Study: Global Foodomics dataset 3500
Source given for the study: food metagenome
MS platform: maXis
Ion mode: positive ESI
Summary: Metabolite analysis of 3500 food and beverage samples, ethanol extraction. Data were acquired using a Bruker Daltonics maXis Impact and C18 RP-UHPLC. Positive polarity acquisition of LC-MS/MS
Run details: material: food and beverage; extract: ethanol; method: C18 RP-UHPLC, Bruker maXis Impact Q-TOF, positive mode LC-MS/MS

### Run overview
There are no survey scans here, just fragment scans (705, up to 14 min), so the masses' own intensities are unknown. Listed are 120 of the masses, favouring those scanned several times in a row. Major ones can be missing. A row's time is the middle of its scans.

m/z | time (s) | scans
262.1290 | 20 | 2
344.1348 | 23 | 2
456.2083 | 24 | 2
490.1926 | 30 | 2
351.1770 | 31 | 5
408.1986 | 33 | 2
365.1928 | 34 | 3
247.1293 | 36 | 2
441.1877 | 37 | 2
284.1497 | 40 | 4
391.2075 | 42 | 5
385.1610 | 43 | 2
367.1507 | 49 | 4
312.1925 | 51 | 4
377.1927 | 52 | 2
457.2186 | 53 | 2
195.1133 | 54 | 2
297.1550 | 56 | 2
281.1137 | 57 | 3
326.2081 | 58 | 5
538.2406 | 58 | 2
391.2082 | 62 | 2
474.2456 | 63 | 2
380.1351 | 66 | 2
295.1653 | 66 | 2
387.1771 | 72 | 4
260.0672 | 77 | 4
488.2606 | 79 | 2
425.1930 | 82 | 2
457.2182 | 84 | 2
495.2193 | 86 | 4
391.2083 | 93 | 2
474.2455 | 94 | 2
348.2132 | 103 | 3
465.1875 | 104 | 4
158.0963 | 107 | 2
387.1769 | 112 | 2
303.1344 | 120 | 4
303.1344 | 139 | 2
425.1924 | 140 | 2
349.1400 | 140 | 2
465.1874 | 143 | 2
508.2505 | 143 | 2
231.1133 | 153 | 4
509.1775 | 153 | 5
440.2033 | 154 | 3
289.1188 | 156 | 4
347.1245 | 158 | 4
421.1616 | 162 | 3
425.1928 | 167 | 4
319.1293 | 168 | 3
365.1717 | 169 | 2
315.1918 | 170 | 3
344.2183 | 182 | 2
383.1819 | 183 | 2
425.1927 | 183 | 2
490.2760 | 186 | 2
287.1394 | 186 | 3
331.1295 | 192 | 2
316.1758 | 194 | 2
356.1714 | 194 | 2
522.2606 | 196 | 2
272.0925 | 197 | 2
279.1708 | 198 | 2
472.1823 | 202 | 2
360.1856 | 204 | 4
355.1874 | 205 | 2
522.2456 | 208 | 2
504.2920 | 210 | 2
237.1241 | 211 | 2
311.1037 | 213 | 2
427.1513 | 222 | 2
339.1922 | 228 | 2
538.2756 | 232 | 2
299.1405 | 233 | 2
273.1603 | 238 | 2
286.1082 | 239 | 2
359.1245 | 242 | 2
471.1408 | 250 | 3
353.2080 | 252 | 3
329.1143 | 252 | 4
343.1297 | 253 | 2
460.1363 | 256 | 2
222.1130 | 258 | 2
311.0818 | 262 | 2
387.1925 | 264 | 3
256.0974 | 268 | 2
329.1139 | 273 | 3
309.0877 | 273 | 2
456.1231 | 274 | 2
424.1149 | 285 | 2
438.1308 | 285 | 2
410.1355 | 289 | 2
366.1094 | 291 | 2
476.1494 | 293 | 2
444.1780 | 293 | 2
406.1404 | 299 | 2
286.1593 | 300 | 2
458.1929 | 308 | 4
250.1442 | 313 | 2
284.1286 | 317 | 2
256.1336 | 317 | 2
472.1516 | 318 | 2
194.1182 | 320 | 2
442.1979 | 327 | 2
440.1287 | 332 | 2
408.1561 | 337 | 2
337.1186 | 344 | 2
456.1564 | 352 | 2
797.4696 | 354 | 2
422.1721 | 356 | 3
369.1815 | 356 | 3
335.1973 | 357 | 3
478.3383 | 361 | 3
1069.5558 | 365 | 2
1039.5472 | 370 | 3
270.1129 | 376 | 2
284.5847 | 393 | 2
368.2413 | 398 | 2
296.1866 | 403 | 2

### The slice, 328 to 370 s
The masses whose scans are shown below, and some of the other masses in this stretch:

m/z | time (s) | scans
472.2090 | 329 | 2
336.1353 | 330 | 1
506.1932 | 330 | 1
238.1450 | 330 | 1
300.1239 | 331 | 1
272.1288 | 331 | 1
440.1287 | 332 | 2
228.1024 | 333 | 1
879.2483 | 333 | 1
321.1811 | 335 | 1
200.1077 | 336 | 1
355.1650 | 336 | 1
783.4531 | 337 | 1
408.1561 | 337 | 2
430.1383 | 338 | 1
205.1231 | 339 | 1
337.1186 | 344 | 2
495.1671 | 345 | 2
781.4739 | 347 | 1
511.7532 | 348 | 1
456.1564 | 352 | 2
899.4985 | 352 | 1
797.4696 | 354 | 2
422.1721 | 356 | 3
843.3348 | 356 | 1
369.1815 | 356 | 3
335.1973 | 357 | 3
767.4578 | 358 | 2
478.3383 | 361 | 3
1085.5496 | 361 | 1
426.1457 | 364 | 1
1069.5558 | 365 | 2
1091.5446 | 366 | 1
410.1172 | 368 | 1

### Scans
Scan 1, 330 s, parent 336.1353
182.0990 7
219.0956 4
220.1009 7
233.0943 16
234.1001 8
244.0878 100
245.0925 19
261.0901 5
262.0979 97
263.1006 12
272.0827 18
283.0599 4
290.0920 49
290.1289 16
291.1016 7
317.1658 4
C19H18N3O3+; most likely C19H17N3O3 as [M+H]+. No structure assigned.
Assigned peaks: m/z 290.1289 C18H16N3O+ (CH2O2 lost); m/z 272.0827 C17H10N3O+; m/z 262.0979 C16H12N3O+ (C3H6O2 lost); m/z 244.0878 C16H10N3+ (C3H8O3 lost)

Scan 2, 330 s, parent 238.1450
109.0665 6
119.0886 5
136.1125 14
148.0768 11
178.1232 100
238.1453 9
C13H20NO3+; most likely C13H19NO3 as [M+H]+. No structure assigned.
Assigned peaks: m/z 238.1453 C13H20NO3+ precursor; m/z 178.1232 C11H16NO+ (C2H4O2 lost); m/z 148.0768 C9H10NO+ (C4H10O2 lost); m/z 136.1125 C9H14N+

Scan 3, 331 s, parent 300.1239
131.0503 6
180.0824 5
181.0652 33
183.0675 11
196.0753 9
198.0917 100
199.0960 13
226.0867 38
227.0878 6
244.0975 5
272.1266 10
Ion formula probably C17H18NO4+.
Assigned peaks: m/z 244.0975 C14H14NO3+ (C3H4O lost); m/z 226.0867 C14H12NO2+ (C3H6O2 lost); m/z 198.0917 C13H12NO+; m/z 196.0753 C13H10NO+; m/z 181.0652 C13H9O+; m/z 131.0503 C9H7O+

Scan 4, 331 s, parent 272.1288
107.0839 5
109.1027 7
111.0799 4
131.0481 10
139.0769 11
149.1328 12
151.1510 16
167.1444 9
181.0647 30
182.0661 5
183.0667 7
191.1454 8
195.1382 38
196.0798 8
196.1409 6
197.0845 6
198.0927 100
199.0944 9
C16H18NO3+; most likely C16H17NO3 as [M+H]+. No structure assigned.
Assigned peaks: m/z 198.0927 C13H12NO+ (C3H6O2 lost); m/z 181.0647 C13H9O+ (C3H9NO2 lost); m/z 111.0799 C7H11O+

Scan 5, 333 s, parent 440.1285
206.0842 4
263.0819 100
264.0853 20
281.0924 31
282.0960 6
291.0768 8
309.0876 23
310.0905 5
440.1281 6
Composition C22H22N3O5S+; not identified further.
Assigned peaks: m/z 440.1281 C22H22N3O5S+ precursor; m/z 309.0876 C17H13N2O4+; m/z 291.0768 C17H11N2O3+; m/z 281.0924 C16H13N2O3+; m/z 263.0819 C16H11N2O2+

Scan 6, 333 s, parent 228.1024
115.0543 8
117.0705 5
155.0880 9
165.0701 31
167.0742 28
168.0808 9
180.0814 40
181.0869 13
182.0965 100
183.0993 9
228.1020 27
C14H14NO2+; most likely C14H13NO2 as [M+H]+. No structure assigned.
Assigned peaks: m/z 228.1020 C14H14NO2+ precursor; m/z 182.0965 C13H12N+ (CH2O2 lost); m/z 180.0814 C13H10N+ (CH4O2 lost); m/z 168.0808 C12H10N+ (C2H4O2 lost); m/z 167.0742 C12H9N+•; m/z 165.0701 C13H9+ (CH5NO2 lost); m/z 117.0705 C9H9+; m/z 115.0543 C9H7+

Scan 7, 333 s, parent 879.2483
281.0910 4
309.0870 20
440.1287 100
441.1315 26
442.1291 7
Ion formula probably C44H43N6O10S2+. Another ion of the same compound would help confirm this.

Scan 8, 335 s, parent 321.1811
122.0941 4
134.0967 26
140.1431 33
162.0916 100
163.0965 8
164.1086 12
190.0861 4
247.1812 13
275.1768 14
C17H25N2O4+; most likely C17H24N2O4 as [M+H]+. No structure assigned.
Assigned peaks: m/z 275.1768 C16H23N2O2+ (CH2O2 lost); m/z 247.1812 C15H23N2O+ (C2H2O3 lost); m/z 190.0861 C11H12NO2+; m/z 162.0916 C10H12NO+; m/z 140.1431 C9H18N+; m/z 134.0967 C9H12N+

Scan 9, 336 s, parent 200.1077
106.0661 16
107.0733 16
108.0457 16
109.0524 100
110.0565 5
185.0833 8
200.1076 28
[M+H]+ of C13H13NO; a weak lead is 3-(4-methylanilino)phenol, Cc1ccc(Nc2cccc(O)c2)cc1 or something close to it. Likely class: Benzene and substituted derivatives.
Assigned peaks: m/z 200.1076 C13H14NO+ precursor; m/z 109.0524 C6H7NO+•; m/z 108.0457 C6H6NO+ (C7H8 lost); m/z 107.0733 C7H9N+•; m/z 106.0661 C7H8N+ (C6H6O lost)

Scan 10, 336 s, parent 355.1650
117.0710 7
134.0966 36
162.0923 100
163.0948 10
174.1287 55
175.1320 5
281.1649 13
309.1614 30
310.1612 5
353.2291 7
C20H23N2O4+; most likely C20H22N2O4 as [M+H]+. No structure assigned. Likely class: Carboxylic acids and derivatives.
Assigned peaks: m/z 309.1614 C19H21N2O2+ (CH2O2 lost); m/z 281.1649 C18H21N2O+ (C2H2O3 lost); m/z 174.1287 C12H16N+; m/z 162.0923 C10H12NO+; m/z 134.0966 C9H12N+; m/z 117.0710 C9H9+

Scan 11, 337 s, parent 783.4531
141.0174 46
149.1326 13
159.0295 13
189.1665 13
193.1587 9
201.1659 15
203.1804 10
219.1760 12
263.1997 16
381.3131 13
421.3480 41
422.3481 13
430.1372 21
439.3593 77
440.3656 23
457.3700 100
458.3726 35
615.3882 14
C41H67O14+; most likely C41H66O14 as [M+H]+. No structure assigned.
Assigned peaks: m/z 457.3700 C30H49O3+; m/z 439.3593 C30H47O2+; m/z 421.3480 C30H45O+; m/z 203.1804 C15H23+; m/z 193.1587 C13H21O+; m/z 159.0295 C6H7O5+; m/z 149.1326 C11H17+

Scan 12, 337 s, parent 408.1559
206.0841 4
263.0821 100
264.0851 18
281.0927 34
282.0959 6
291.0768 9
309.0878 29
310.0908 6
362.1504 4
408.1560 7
C22H22N3O5+; most likely C22H21N3O5 as [M+H]+. No structure assigned.
Chance of each structure for C22H21N3O5 [M+H]+: CC(C)C(NC(=O)c1cc2c([nH]c3ccccc32)c(-c2ccc(CO)o2)n1)C(=O)O (in silico), p=23%; something else, p=77%
Assigned peaks: m/z 408.1560 C22H22N3O5+ precursor; m/z 362.1504 C21H20N3O3+ (CH2O2 lost); m/z 309.0878 C17H13N2O4+ (C5H9NO lost); m/z 291.0768 C17H11N2O3+; m/z 281.0927 C16H13N2O3+; m/z 263.0821 C16H11N2O2+

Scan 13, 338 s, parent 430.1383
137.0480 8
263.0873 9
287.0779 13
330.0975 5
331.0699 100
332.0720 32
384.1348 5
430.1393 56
Elutes with scan 12, and the two masses fit one molecule, C22H21N3O5, as [M+H]+ there and [M+Na]+ here. The ion is then C22H21N3NaO5+.
Assigned peaks: m/z 430.1393 C22H21N3NaO5+ precursor; m/z 331.0699 C17H12N2NaO4+ (C5H9NO lost); m/z 287.0779 C13H14NNaO5+•

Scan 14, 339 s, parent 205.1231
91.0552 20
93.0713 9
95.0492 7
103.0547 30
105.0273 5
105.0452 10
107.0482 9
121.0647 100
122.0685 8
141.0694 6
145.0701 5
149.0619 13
Composition C13H17O2+; not identified further.
Assigned peaks: m/z 141.0694 C11H9+; m/z 121.0647 C8H9O+ (C5H8O lost); m/z 103.0547 C8H7+; m/z 95.0492 C6H7O+; m/z 91.0552 C7H7+

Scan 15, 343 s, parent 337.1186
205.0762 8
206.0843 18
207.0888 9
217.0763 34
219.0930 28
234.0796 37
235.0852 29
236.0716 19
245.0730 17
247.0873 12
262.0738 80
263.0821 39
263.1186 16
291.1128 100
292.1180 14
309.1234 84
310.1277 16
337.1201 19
C19H17N2O4+; most likely C19H16N2O4 as [M+H]+. No structure assigned.
Chance of each structure for C19H16N2O4 [M+H]+: CCOCc1ccc(-c2nc(C(=O)O)cc3c2[nH]c2ccccc23)o1 (in silico), p=12%; something else, p=88%
Assigned peaks: m/z 337.1201 C19H17N2O4+ precursor; m/z 309.1234 C18H17N2O3+ (CO lost); m/z 291.1128 C18H15N2O2+ (CH2O2 lost); m/z 263.1186 C17H15N2O+ (C2H2O3 lost); m/z 263.0821 C16H11N2O2+ (C3H6O2 lost); m/z 262.0738 C16H10N2O2+•; m/z 247.0873 C16H11N2O+ (C3H6O3 lost); m/z 236.0716 C15H10NO2+; m/z 235.0852 C12H13NO4+•; m/z 234.0796 C15H10N2O+•; m/z 219.0930 C15H11N2+; m/z 217.0763 C15H9N2+; m/z 206.0843 C14H10N2+•; m/z 205.0762 C14H9N2+

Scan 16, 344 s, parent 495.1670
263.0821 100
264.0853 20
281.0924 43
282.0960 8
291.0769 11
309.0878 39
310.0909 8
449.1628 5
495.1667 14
C28H23N4O5+; most likely C28H22N4O5 as [M+H]+. No structure assigned.
Chance of each structure for C28H22N4O5 [M+H]+: O=C(NC(Cc1c[nH]c2ccccc12)C(=O)O)c1cc2c([nH]c3ccccc32)c(-c2ccc(CO)o2)n1 (in silico), p=19%; something else, p=81%
Assigned peaks: m/z 495.1667 C28H23N4O5+ precursor; m/z 449.1628 C27H21N4O3+ (CH2O2 lost); m/z 309.0878 C17H13N2O4+; m/z 291.0769 C17H11N2O3+; m/z 281.0924 C16H13N2O3+; m/z 263.0821 C16H11N2O2+

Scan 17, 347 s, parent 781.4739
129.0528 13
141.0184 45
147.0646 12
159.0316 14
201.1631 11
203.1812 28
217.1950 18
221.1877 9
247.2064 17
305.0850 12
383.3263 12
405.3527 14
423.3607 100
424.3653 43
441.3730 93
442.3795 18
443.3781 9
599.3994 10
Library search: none. No formula scored well. Fragments with one fitting formula: 141.0184 C6H5O4+.

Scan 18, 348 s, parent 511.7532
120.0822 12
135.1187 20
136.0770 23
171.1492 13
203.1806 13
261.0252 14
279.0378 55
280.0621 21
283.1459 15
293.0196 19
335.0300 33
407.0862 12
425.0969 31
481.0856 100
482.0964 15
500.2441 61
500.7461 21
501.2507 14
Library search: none. No formula scored well. Fragments with one fitting formula: 171.1492 C9H19N2O+.

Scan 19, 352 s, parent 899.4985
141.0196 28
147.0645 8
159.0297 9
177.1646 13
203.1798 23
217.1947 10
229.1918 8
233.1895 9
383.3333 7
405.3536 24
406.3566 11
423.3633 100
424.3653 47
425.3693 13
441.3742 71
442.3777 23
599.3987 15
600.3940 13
[M+H]+ of C46H74O17; a weak lead is CC1(C)CC(O)C2(C)CCC3(C)C(=CCC4C5(C)CCC(OC6OC(C(=O)O)C(O)C(O)C6OC6OCC(O)C(O)C6OC6OCC(O)C(O)C6O)C(C)(CO)C5CCC43C)C2C1 or something close to it.
Chance of each structure for C46H74O17 [M+H]+: CC1(C)CC(O)C2(C)CCC3(C)C(=CCC4C5(C)CCC(OC6OC(C(=O)O)C(O)C(O)C6OC6OCC(O)C(O)C6OC6OCC(O)C(O)C6O)C(C)(CO)C5CCC43C)C2C1, p=25%; something else, p=75%
Assigned peaks: m/z 441.3742 C30H49O2+; m/z 423.3633 C30H47O+; m/z 405.3536 C30H45+; m/z 217.1947 C16H25+; m/z 203.1798 C15H23+; m/z 177.1646 C13H21+; m/z 159.0297 C6H7O5+; m/z 141.0196 C6H5O4+

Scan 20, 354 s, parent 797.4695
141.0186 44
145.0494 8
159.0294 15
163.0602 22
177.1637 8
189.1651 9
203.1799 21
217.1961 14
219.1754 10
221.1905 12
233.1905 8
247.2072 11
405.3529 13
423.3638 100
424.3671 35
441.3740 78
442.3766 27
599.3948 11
[M+H]+ of C42H68O14; a weak lead is Soyasaponin III, CC1(C)CC(O)C2(C)CCC3(C)C(=CCC4C5(C)CCC(OC6OC(C(=O)O)C(O)C(O)C6OC6OC(CO)C(O)C(O)C6O)C(C)(CO)C5CCC43C)C2C1 or something close to it.
Assigned peaks: m/z 599.3948 C36H55O7+; m/z 441.3740 C30H49O2+; m/z 423.3638 C30H47O+; m/z 405.3529 C30H45+; m/z 247.2072 C17H27O+; m/z 233.1905 C16H25O+; m/z 221.1905 C15H25O+; m/z 219.1754 C15H23O+; m/z 217.1961 C16H25+; m/z 203.1799 C15H23+; m/z 189.1651 C14H21+; m/z 177.1637 C13H21+; m/z 163.0602 C6H11O5+; m/z 159.0294 C6H7O5+; m/z 145.0494 C6H9O4+; m/z 141.0186 C6H5O4+

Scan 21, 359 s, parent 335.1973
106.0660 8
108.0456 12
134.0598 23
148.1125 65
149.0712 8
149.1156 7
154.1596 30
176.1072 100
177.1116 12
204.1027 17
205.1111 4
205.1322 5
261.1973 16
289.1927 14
C18H27N2O4+; most likely C18H26N2O4 as [M+H]+. No structure assigned.
Assigned peaks: m/z 289.1927 C17H25N2O2+ (CH2O2 lost); m/z 261.1973 C16H25N2O+ (C2H2O3 lost); m/z 204.1027 C12H14NO2+; m/z 176.1072 C11H14NO+; m/z 154.1596 C10H20N+; m/z 149.0712 C8H9N2O+; m/z 148.1125 C10H14N+; m/z 134.0598 C8H8NO+; m/z 108.0456 C6H6NO+; m/z 106.0660 C7H8N+

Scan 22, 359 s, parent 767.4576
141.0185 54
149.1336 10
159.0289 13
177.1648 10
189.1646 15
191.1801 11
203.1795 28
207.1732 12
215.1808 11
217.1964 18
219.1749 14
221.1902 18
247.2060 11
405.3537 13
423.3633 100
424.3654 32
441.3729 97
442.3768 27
[M+H]+ of C41H66O13; probably Soyasaponin IV, CC1(C)CC(O)C2(C)CCC3(C)C(=CCC4C5(C)CCC(OC6OC(C(=O)O)C(O)C(O)C6OC6OCC(O)C(O)C6O)C(C)(CO)C5CCC43C)C2C1 or a near isomer.
Chance of each structure for C41H66O13 [M+H]+: Soyasaponin IV, CC1(C)CC(O)C2(C)CCC3(C)C(=CCC4C5(C)CCC(OC6OC(C(=O)O)C(O)C(O)C6OC6OCC(O)C(O)C6O)C(C)(CO)C5CCC43C)C2C1, p=31%; CC1(C)CC(O)C2(C)CCC3(C)C(=CCC4C5(C)CCC(OC6OC(C(=O)O)C(O)C(O)C6OC6OC(CO)C(O)C6O)C(C)(CO)C5CCC43C)C2C1, p=5%; something else, p=64%
Assigned peaks: m/z 441.3729 C30H49O2+; m/z 423.3633 C30H47O+; m/z 405.3537 C30H45+; m/z 247.2060 C17H27O+; m/z 221.1902 C15H25O+; m/z 219.1749 C15H23O+; m/z 217.1964 C16H25+; m/z 215.1808 C16H23+; m/z 203.1795 C15H23+; m/z 191.1801 C14H23+; m/z 189.1646 C14H21+; m/z 177.1648 C13H21+; m/z 159.0289 C6H7O5+; m/z 149.1336 C11H17+; m/z 141.0185 C6H5O4+

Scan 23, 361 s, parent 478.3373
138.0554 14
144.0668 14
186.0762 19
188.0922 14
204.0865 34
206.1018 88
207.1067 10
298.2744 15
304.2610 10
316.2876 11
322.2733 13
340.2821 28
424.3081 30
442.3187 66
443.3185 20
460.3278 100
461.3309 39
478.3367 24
C24H48NO8+; most likely C24H47NO8 as [M+H]+. No structure assigned.
Assigned peaks: m/z 478.3367 C24H48NO8+ precursor; m/z 460.3278 C24H46NO7+ (H2O lost); m/z 442.3187 C24H44NO6+ (2 H2O lost); m/z 424.3081 C24H42NO5+ (3 H2O lost); m/z 298.2744 C18H36NO2+; m/z 204.0865 C8H14NO5+; m/z 188.0922 C8H14NO4+; m/z 186.0762 C8H12NO4+; m/z 144.0668 C6H10NO3+; m/z 138.0554 C7H8NO2+

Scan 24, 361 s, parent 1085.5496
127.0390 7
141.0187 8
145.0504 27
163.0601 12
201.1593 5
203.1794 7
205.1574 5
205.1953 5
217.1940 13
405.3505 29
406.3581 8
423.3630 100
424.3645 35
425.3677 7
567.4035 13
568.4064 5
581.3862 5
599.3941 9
Ion formula probably C54H83O22+. What was isolated is the M+2 isotope of that ion.

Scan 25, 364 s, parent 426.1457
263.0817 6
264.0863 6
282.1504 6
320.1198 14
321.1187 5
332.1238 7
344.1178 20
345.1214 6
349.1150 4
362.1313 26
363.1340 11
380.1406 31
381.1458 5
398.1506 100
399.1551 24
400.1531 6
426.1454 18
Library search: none. No formula scored well. Neutral losses: CO to 398.1506, CH2O2 to 380.1406.

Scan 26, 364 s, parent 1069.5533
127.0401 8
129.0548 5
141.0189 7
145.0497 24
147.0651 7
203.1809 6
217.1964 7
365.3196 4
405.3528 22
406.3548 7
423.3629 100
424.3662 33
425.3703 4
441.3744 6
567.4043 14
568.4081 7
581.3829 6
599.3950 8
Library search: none. No formula scored well. Fragments with one fitting formula: 145.0497 C6H9O4+, 141.0189 C6H5O4+, 129.0548 C6H9O3+.

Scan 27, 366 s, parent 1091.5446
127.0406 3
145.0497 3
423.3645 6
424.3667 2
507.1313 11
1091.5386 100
[M+Na]+ of C54H84O21; a weak lead is Soyasaponin bg, CC1=C(O)C(=O)CC(OC2CC(C)(C)CC3C4=CCC5C6(C)CCC(OC7OC(C(=O)O)C(O)C(O)C7OC7OC(CO)C(O)C(O)C7OC7OC(C)C(O)C(O)C7O)C(C)(CO)C6CCC5(C)C4(C)CCC23C)O1 or something close to it. Likely class: Prenol lipids. This scan alone may not settle the call.
Assigned peaks: m/z 1091.5386 C54H84NaO21+ precursor; m/z 507.1313 C27H23O10+; m/z 423.3645 C30H47O+; m/z 145.0497 C6H9O4+

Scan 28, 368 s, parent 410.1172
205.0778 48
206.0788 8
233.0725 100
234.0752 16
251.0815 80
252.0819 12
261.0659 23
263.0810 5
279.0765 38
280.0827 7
Ion formula probably C21H20N3O4S+.

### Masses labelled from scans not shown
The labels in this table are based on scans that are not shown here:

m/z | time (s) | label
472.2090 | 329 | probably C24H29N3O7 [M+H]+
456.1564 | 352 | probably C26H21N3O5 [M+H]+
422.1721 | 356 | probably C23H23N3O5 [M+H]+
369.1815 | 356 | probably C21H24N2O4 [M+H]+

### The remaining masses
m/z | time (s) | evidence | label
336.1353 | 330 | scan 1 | probably C19H17N3O3 [M+H]+
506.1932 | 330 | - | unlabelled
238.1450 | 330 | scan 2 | probably C13H19NO3 [M+H]+
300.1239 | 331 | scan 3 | tentatively C17H18NO4+
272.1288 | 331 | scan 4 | probably C16H17NO3 [M+H]+
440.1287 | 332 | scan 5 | C22H22N3O5S+
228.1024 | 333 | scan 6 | probably C14H13NO2 [M+H]+
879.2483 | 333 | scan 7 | tentatively C44H43N6O10S2+
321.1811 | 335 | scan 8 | probably C17H24N2O4 [M+H]+
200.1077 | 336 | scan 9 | tentatively 3-(4-methylanilino)phenol or an isomer, C13H13NO [M+H]+
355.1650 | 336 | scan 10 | probably C20H22N2O4 [M+H]+
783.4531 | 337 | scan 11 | probably C41H66O14 [M+H]+
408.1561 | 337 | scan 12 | probably C22H21N3O5 [M+H]+
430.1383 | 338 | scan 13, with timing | probably [M+Na]+ of the molecule that gives 408.1561 (C22H21N3O5)
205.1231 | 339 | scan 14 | C13H17O2+
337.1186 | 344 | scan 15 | probably C19H16N2O4 [M+H]+
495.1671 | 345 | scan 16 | probably C28H22N4O5 [M+H]+
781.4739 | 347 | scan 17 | unlabelled
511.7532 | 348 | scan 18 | unlabelled
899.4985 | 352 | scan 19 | tentatively CC1(C)CC(O)C2(C)CCC3(C)C(=CCC4C5(C)CCC(OC6OC(C(=O)O)C(O)C(O)C6OC6OCC(O)C(O)C6OC6OCC(O)C(O)C6O)C(C)(CO)C5CCC43C)C2C1 or an isomer, C46H74O17 [M+H]+
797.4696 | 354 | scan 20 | tentatively Soyasaponin III or an isomer, C42H68O14 [M+H]+
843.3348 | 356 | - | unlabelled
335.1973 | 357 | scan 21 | probably C18H26N2O4 [M+H]+
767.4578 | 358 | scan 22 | likely Soyasaponin IV or an isomer, C41H66O13 [M+H]+
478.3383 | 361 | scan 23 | probably C24H47NO8 [M+H]+
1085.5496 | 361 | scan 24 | perhaps an isotope peak of C54H83O22+
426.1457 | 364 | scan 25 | unlabelled
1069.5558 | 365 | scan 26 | unlabelled
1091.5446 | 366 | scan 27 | tentatively Soyasaponin bg or an isomer, C54H84O21 [M+Na]+
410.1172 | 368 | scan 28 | tentatively C21H20N3O4S+

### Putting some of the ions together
- At 337 s, 2 masses probably come from one molecule, C22H21N3O5: 408.1561 [M+H]+ and 430.1383 [M+Na]+.